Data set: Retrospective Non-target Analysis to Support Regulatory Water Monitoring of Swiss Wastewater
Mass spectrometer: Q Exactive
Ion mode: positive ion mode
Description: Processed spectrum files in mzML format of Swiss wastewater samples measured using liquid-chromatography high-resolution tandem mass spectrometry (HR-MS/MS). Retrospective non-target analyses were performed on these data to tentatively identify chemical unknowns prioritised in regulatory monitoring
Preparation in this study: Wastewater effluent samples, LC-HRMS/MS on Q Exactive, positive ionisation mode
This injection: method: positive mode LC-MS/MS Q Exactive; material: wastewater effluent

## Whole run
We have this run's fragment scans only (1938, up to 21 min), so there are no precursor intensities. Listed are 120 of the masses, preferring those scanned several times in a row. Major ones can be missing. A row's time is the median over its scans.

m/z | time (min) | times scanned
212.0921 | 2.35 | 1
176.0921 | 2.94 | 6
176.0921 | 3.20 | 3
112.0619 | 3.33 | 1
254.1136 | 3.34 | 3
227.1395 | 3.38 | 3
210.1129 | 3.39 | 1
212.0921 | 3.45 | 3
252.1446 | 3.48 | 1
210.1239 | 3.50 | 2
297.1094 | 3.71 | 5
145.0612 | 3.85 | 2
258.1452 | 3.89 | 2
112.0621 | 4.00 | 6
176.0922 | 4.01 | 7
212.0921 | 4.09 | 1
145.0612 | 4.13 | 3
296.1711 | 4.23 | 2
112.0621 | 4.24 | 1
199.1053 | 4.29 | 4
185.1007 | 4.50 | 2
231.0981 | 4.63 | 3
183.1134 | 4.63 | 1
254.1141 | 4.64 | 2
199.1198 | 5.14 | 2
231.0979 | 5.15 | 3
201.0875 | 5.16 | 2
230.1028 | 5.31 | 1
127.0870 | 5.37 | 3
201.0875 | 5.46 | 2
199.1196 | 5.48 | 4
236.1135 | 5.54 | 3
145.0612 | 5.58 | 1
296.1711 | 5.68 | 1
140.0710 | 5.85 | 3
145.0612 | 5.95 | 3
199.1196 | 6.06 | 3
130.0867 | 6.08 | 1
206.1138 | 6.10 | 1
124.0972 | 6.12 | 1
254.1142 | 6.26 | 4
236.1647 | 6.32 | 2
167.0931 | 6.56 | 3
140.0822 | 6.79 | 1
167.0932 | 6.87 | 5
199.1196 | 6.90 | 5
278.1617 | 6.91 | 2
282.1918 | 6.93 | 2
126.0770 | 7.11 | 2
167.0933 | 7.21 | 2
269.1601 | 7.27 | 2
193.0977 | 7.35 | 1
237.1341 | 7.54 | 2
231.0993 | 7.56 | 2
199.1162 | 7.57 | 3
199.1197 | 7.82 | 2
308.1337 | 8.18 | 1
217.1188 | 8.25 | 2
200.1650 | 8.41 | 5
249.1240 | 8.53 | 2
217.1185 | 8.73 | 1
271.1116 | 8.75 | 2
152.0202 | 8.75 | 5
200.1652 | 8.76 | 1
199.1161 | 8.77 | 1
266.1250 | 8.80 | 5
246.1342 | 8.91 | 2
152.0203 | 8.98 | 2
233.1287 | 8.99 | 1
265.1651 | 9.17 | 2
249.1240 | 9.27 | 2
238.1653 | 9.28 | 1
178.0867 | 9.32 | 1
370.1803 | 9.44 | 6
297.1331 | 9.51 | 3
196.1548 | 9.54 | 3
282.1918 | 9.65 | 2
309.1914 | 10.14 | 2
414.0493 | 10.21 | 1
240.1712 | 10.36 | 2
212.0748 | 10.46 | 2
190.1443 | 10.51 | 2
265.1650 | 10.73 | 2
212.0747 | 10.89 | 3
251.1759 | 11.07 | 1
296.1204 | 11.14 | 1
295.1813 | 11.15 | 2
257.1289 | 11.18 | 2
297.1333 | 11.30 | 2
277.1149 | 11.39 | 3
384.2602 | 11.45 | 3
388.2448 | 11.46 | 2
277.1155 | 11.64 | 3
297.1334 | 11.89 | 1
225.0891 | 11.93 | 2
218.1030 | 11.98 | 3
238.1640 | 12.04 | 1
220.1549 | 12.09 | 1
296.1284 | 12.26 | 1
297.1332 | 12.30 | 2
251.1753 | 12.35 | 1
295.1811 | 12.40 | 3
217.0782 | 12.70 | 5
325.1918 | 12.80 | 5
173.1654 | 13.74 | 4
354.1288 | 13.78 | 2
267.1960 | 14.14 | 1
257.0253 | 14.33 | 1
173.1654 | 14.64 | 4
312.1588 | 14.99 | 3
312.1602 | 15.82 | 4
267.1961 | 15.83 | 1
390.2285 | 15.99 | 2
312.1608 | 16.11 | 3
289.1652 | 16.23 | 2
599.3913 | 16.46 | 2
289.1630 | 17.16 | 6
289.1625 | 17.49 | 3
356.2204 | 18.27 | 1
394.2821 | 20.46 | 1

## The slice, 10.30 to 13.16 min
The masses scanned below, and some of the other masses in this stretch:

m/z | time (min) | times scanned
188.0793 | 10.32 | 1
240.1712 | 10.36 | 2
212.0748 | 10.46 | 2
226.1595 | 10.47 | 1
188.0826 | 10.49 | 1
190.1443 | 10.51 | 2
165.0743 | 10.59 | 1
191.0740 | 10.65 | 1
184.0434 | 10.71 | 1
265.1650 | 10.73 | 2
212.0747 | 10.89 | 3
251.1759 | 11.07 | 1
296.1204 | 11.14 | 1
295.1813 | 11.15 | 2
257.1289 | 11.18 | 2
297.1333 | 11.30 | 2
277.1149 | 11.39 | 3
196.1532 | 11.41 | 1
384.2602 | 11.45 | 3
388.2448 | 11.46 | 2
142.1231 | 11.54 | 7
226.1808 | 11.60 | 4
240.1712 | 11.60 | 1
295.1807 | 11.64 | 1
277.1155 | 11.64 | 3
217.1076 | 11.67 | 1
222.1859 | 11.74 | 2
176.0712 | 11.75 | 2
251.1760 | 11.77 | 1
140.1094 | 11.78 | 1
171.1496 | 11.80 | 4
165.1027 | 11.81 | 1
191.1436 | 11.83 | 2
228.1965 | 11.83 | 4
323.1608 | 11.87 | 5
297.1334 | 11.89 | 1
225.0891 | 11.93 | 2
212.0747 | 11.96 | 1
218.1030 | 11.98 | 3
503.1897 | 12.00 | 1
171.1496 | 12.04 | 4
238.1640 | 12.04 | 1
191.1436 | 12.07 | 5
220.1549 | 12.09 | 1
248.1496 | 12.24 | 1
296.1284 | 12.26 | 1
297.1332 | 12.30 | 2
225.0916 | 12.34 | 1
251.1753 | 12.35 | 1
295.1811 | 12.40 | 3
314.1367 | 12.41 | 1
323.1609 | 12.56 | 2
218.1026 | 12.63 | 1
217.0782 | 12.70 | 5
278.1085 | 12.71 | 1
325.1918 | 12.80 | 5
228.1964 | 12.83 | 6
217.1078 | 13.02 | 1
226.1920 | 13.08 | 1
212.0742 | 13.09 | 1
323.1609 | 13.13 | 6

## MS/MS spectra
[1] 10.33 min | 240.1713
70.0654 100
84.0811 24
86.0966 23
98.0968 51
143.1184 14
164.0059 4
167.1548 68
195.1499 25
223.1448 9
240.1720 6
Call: Composition C12H22N3O2+; not identified further.
Annotated peaks: 240.1720 = precursor; 223.1448 = C12H19N2O2+; 195.1499 = C11H19N2O+; 167.1548 = C10H19N2+; 143.1184 = C7H15N2O+; 98.0968 = C6H12N+; 86.0966 = C5H12N+; 84.0811 = C5H10N+; 70.0654 = C4H8N+

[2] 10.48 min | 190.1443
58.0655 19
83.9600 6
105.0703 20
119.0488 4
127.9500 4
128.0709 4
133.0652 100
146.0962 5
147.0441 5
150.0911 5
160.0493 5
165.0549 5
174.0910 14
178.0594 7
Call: Composition C9H20NO3+; not identified further. Some main peaks are unassigned, so the spectrum may be mixed.

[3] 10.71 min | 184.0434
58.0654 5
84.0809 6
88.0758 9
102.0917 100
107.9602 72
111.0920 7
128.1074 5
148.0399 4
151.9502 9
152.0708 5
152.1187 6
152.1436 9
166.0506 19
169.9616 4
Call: By mass alone: 152.0708 C8H10NO2+, 58.0654 C3H8N+. No confident formula. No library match.

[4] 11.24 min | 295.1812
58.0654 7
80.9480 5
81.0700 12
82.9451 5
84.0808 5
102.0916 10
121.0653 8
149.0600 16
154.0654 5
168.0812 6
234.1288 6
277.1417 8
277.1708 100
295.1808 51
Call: Composition C19H23N2O+; not identified further.
Annotated peaks: 295.1808 = precursor; 277.1708 = C19H21N2+; 234.1288 = C17H16N+; 168.0812 = C12H10N+; 154.0654 = C11H8N+; 121.0653 = C8H9O+; 102.0916 = C5H12NO+; 84.0808 = C5H10N+; 81.0700 = C6H9+; 58.0654 = C3H8N+

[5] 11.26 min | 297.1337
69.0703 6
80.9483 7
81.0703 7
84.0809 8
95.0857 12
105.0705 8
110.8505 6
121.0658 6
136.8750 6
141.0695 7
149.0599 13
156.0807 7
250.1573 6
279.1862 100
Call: By mass alone: 105.0705 C8H9+, 95.0857 C7H11+, 84.0809 C5H10N+, 81.0703 C6H9+, 69.0703 C5H9+. No confident formula. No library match.

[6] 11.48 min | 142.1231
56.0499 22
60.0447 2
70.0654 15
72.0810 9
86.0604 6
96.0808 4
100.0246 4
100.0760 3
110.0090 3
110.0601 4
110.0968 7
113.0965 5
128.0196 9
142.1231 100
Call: Composition C8H16NO+; not identified further.
Annotated peaks: 142.1231 = precursor; 113.0965 = C7H13O+; 110.0968 = C7H12N+; 100.0760 = C5H10NO+; 96.0808 = C6H10N+; 86.0604 = C4H8NO+; 72.0810 = C4H10N+; 70.0654 = C4H8N+; 60.0447 = C2H6NO+; 56.0499 = C3H6N+

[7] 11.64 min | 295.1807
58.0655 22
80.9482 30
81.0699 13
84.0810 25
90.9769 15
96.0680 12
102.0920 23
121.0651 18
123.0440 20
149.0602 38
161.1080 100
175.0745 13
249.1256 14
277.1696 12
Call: Neutral losses: H2O to 277.1696. By mass alone: 161.1080 C10H13N2+, 121.0651 C8H9O+, 102.0920 C5H12NO+, 84.0810 C5H10N+, 81.0699 C6H9+, 58.0655 C3H8N+. Often a marker: 84.0810 (lysine or pipecolate immonium); isomers are possible. No confident formula. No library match.

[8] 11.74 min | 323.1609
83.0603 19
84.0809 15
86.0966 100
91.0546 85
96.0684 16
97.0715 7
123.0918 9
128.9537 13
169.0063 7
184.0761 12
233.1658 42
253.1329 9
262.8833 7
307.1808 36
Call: C16H23N2O5+; most likely C16H22N2O5 as [M+H]+. No structure assigned. A better scan would help confirm this.
Annotated peaks: 233.1658 = C14H21N2O+; 123.0918 = C7H11N2+; 91.0546 = C7H7+; 86.0966 = C5H12N+; 84.0809 = C5H10N+; 83.0603 = C4H7N2+

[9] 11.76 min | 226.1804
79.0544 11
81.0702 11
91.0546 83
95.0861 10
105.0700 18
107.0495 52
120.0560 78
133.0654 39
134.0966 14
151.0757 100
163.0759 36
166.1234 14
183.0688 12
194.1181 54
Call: Tentative composition C13H24NO2+. The call may need more than this one scan.

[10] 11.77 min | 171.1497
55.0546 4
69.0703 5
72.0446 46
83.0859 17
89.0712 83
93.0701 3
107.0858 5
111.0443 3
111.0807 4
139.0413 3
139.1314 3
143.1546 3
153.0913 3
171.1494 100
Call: Tentatively 3-Cyclohexyl-1,1-dimethylurea, CN(C)C(=O)NC1CCCCC1 (C9H18N2O, [M+H]+).
Annotated peaks: 171.1494 = precursor; 111.0807 = C7H11O+; 107.0858 = C8H11+; 93.0701 = C7H9+; 89.0712 = C3H9N2O+; 83.0859 = C6H11+; 72.0446 = C3H6NO+; 69.0703 = C5H9+; 55.0546 = C4H7+
Ranked candidates for C9H18N2O [M+H]+: 3-Cyclohexyl-1,1-dimethylurea, CN(C)C(=O)NC1CCCCC1: 0.64; none of these: 0.36

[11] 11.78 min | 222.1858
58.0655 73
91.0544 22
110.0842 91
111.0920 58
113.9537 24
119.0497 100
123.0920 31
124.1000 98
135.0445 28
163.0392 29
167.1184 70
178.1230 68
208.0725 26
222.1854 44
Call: C14H24NO+; most likely C14H23NO as [M+H]+. No structure assigned.

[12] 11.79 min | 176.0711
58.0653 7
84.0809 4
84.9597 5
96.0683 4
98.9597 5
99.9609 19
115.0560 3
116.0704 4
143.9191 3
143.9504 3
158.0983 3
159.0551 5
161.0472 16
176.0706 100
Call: Tentative composition C10H10NO2+. The call may need more than this one scan.

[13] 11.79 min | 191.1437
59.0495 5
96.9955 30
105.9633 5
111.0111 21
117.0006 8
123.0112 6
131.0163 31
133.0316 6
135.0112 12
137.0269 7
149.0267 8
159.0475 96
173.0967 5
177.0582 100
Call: Tentative composition C13H19O+. Some main peaks are unassigned, so the spectrum may be mixed.

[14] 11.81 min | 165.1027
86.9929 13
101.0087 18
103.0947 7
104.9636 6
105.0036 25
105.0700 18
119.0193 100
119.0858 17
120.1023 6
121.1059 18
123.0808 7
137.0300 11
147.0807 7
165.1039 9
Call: Composition C9H13N2O+; not identified further. A better scan would help confirm this.

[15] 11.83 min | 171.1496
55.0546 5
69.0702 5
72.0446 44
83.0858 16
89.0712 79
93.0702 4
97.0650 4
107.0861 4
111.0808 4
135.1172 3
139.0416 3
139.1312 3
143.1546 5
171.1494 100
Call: Tentatively 3-Cyclohexyl-1,1-dimethylurea, CN(C)C(=O)NC1CCCCC1 (C9H18N2O, [M+H]+).
Annotated peaks: 171.1494 = precursor; 143.1546 = C8H19N2+; 111.0808 = C7H11O+; 107.0861 = C8H11+; 97.0650 = C6H9O+; 93.0702 = C7H9+; 89.0712 = C3H9N2O+; 83.0858 = C6H11+; 72.0446 = C3H6NO+; 69.0702 = C5H9+; 55.0546 = C4H7+
Ranked candidates for C9H18N2O [M+H]+: 3-Cyclohexyl-1,1-dimethylurea, CN(C)C(=O)NC1CCCCC1: 0.63; none of these: 0.37

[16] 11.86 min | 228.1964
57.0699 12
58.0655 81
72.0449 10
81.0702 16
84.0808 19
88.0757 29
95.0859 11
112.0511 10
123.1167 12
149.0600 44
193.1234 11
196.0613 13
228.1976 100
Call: C13H26NO2+; most likely C13H25NO2 as [M+H]+. No structure assigned.
Annotated peaks: 228.1976 = precursor; 123.1167 = C9H15+; 95.0859 = C7H11+; 88.0757 = C4H10NO+; 84.0808 = C5H10N+; 81.0702 = C6H9+; 72.0449 = C3H6NO+; 58.0655 = C3H8N+; 57.0699 = C4H9+

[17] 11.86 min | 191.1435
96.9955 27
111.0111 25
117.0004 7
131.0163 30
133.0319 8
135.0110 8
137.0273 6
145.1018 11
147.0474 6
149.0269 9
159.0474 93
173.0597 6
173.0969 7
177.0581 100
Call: Tentative composition C13H19O+. Some main peaks are unassigned, so the spectrum may be mixed.

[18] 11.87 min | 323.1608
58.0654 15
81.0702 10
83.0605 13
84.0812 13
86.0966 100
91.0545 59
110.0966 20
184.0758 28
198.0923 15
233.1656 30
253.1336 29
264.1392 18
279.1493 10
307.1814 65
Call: C16H23N2O5+; most likely C16H22N2O5 as [M+H]+. No structure assigned. A better scan would help confirm this.
Annotated peaks: 233.1656 = C14H21N2O+; 198.0923 = C13H12NO+; 110.0966 = C7H12N+; 91.0545 = C7H7+; 86.0966 = C5H12N+; 84.0812 = C5H10N+; 83.0605 = C4H7N2+; 81.0702 = C6H9+; 58.0654 = C3H8N+

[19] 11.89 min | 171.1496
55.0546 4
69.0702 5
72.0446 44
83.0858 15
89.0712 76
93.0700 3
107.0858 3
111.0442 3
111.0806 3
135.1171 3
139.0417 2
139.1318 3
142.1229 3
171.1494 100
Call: Tentatively 3-Cyclohexyl-1,1-dimethylurea, CN(C)C(=O)NC1CCCCC1 (C9H18N2O, [M+H]+).
Annotated peaks: 171.1494 = precursor; 111.0806 = C7H11O+; 93.0700 = C7H9+; 89.0712 = C3H9N2O+; 83.0858 = C6H11+; 72.0446 = C3H6NO+; 69.0702 = C5H9+; 55.0546 = C4H7+
Ranked candidates for C9H18N2O [M+H]+: 3-Cyclohexyl-1,1-dimethylurea, CN(C)C(=O)NC1CCCCC1: 0.64; none of these: 0.36

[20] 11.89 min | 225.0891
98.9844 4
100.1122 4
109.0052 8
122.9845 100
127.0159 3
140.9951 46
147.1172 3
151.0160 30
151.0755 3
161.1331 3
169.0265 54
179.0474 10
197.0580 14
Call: C8H18O5P+; most likely C8H17O5P as [M+H]+. No structure assigned.
Annotated peaks: 197.0580 = C6H14O5P+; 179.0474 = C6H12O4P+; 169.0265 = C4H10O5P+; 151.0160 = C4H8O4P+; 140.9951 = C2H6O5P+; 122.9845 = C2H4O4P+; 109.0052 = C2H6O3P+
Ranked candidates for C8H17O5P [M+H]+: Triethyl phosphonoacetate, CCOC(=O)CP(=O)(OCC)OCC: 0.24; none of these: 0.76

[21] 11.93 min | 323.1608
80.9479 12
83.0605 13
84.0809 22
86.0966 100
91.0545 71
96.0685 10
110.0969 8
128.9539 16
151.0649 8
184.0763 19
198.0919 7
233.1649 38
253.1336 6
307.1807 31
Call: C16H23N2O5+; most likely C16H22N2O5 as [M+H]+. No structure assigned.
Annotated peaks: 233.1649 = C14H21N2O+; 198.0919 = C13H12NO+; 110.0969 = C7H12N+; 91.0545 = C7H7+; 86.0966 = C5H12N+; 84.0809 = C5H10N+; 83.0605 = C4H7N2+

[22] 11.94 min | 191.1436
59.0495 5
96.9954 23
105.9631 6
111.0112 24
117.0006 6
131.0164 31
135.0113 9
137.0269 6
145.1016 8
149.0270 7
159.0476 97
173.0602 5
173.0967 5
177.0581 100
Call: Tentative composition C13H19O+. Some main peaks are unassigned, so the spectrum may be mixed.

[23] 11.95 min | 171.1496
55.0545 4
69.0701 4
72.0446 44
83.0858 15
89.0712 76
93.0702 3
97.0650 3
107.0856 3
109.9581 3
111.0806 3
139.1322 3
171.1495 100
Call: Tentatively 3-Cyclohexyl-1,1-dimethylurea, CN(C)C(=O)NC1CCCCC1 (C9H18N2O, [M+H]+).
Annotated peaks: 171.1495 = precursor; 107.0856 = C8H11+; 89.0712 = C3H9N2O+; 83.0858 = C6H11+; 72.0446 = C3H6NO+; 69.0701 = C5H9+; 55.0545 = C4H7+
Ranked candidates for C9H18N2O [M+H]+: 3-Cyclohexyl-1,1-dimethylurea, CN(C)C(=O)NC1CCCCC1: 0.64; none of these: 0.36

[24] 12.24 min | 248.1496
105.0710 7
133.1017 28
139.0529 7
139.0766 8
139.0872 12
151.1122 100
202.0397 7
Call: By mass alone: 139.0872 C7H11N2O+. Tentative formulas, best first: C11H22NO5+, score 0.22. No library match.

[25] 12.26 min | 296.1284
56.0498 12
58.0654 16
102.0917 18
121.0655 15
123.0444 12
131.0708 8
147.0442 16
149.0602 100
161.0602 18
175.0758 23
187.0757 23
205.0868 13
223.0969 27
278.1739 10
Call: Tentative formulas, best first: C18H18NO3+, score 0.81. Under C18H18NO3+: fragment formulas: 205.0868 C12H13O3+, 187.0757 C12H11O2+, 175.0758 C11H11O2+, 161.0602 C10H9O2+, 149.0602 C9H9O2+, 147.0442 C9H7O2+, 131.0708 C6H11O3+, 123.0444 C7H7O2+, 121.0655 C8H9O+, 58.0654 C3H8N+, 56.0498 C3H6N+. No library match.

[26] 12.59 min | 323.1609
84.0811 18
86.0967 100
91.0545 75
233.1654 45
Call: C16H23N2O5+; most likely C16H22N2O5 as [M+H]+. No structure assigned.
Annotated peaks: 233.1654 = C14H21N2O+; 91.0545 = C7H7+; 86.0967 = C5H12N+; 84.0811 = C5H10N+

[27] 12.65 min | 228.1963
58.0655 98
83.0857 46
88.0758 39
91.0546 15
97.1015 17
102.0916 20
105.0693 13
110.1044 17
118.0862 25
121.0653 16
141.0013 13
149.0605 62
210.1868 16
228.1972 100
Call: Composition C13H26NO2+; not identified further.
Annotated peaks: 228.1972 = precursor; 210.1868 = C13H24NO+; 121.0653 = C8H9O+; 118.0862 = C5H12NO2+; 105.0693 = C8H9+; 102.0916 = C5H12NO+; 97.1015 = C7H13+; 91.0546 = C7H7+; 88.0758 = C4H10NO+; 83.0857 = C6H11+; 58.0655 = C3H8N+

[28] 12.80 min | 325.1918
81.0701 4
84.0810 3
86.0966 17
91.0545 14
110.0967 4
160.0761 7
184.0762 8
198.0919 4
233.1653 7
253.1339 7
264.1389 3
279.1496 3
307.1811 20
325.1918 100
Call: Formula C20H24N2O2, ion [M+H]+. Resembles Quinidine (C=CC1CN2CCC1CC2C(O)c1ccnc2ccc(OC)cc12) but not peak for peak; possibly an isomer.
Annotated peaks: 325.1918 = precursor; 307.1811 = C20H23N2O+; 279.1496 = C18H19N2O+; 264.1389 = C18H18NO+; 253.1339 = C16H17N2O+; 198.0919 = C13H12NO+; 184.0762 = C12H10NO+; 160.0761 = C10H10NO+; 110.0967 = C7H12N+; 91.0545 = C7H7+; 81.0701 = C6H9+

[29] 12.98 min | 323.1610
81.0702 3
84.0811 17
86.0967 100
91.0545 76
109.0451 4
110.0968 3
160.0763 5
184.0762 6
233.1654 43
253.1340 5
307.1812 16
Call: C16H23N2O5+; most likely C16H22N2O5 as [M+H]+. No structure assigned.
Annotated peaks: 233.1654 = C14H21N2O+; 160.0763 = C10H10NO+; 91.0545 = C7H7+; 86.0967 = C5H12N+; 84.0811 = C5H10N+

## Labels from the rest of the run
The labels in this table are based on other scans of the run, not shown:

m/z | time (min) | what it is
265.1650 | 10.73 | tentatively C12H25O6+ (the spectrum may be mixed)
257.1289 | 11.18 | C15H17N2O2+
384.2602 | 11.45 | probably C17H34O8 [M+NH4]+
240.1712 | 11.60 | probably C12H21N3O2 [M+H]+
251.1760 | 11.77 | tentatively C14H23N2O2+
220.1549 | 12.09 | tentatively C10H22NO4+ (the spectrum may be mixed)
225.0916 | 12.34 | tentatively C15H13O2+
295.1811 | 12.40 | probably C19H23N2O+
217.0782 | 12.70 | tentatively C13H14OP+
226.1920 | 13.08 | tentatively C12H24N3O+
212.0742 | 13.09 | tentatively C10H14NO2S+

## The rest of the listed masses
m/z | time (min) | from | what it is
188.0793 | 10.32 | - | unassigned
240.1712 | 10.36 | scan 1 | C12H22N3O2+
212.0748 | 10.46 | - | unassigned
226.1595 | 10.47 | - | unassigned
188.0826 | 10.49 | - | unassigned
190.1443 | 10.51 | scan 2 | probably C9H20NO3+ (the spectrum may be mixed)
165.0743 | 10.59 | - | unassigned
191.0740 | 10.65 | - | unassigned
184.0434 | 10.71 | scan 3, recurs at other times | unassigned (perhaps background, or a peak's tail)
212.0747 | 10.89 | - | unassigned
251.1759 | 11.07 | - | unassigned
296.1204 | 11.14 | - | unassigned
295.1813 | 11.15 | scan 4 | C19H23N2O+
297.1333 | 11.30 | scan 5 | unassigned
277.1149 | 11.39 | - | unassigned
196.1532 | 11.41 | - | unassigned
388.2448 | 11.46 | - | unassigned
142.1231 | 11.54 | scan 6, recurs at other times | C8H16NO+ (perhaps background, or a peak's tail)
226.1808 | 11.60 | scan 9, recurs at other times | tentatively C13H24NO2+ (perhaps background, or a peak's tail)
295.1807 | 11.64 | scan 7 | unassigned
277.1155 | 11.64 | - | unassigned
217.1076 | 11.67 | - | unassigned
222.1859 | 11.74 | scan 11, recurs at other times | probably C14H23NO [M+H]+ (perhaps background, or a peak's tail)
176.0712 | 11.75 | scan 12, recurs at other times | tentatively C10H10NO2+ (perhaps background, or a peak's tail)
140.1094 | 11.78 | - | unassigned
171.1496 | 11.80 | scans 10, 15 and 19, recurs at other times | tentatively 3-Cyclohexyl-1,1-dimethylurea, C9H18N2O [M+H]+ (perhaps background, or a peak's tail)
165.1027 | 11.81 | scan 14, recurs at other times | probably C9H13N2O+ (perhaps background, or a peak's tail)
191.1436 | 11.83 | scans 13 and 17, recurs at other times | tentatively C13H19O+ (the spectrum may be mixed) (perhaps background, or a peak's tail)
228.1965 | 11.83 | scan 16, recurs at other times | probably C13H25NO2 [M+H]+ (perhaps background, or a peak's tail)
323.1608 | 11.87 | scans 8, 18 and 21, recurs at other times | probably C16H22N2O5 [M+H]+ (perhaps background, or a peak's tail)
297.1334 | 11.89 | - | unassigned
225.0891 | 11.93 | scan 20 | probably C8H17O5P [M+H]+
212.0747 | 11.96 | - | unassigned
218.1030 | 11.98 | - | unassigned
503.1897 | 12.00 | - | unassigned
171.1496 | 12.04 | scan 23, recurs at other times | tentatively 3-Cyclohexyl-1,1-dimethylurea, C9H18N2O [M+H]+ (perhaps background, or a peak's tail)
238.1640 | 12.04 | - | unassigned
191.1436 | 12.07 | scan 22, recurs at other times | tentatively C13H19O+ (the spectrum may be mixed) (perhaps background, or a peak's tail)
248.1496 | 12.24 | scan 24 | unassigned
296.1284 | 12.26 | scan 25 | unassigned
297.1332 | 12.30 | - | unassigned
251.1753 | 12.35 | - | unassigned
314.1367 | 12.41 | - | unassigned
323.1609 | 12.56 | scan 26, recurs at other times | probably C16H22N2O5 [M+H]+ (perhaps background, or a peak's tail)
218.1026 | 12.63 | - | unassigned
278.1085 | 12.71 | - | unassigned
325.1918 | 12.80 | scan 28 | tentatively Quinidine or an isomer, C20H24N2O2 [M+H]+
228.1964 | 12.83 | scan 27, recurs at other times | C13H26NO2+ (perhaps background, or a peak's tail)
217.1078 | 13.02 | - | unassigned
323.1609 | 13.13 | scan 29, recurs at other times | probably C16H22N2O5 [M+H]+ (perhaps background, or a peak's tail)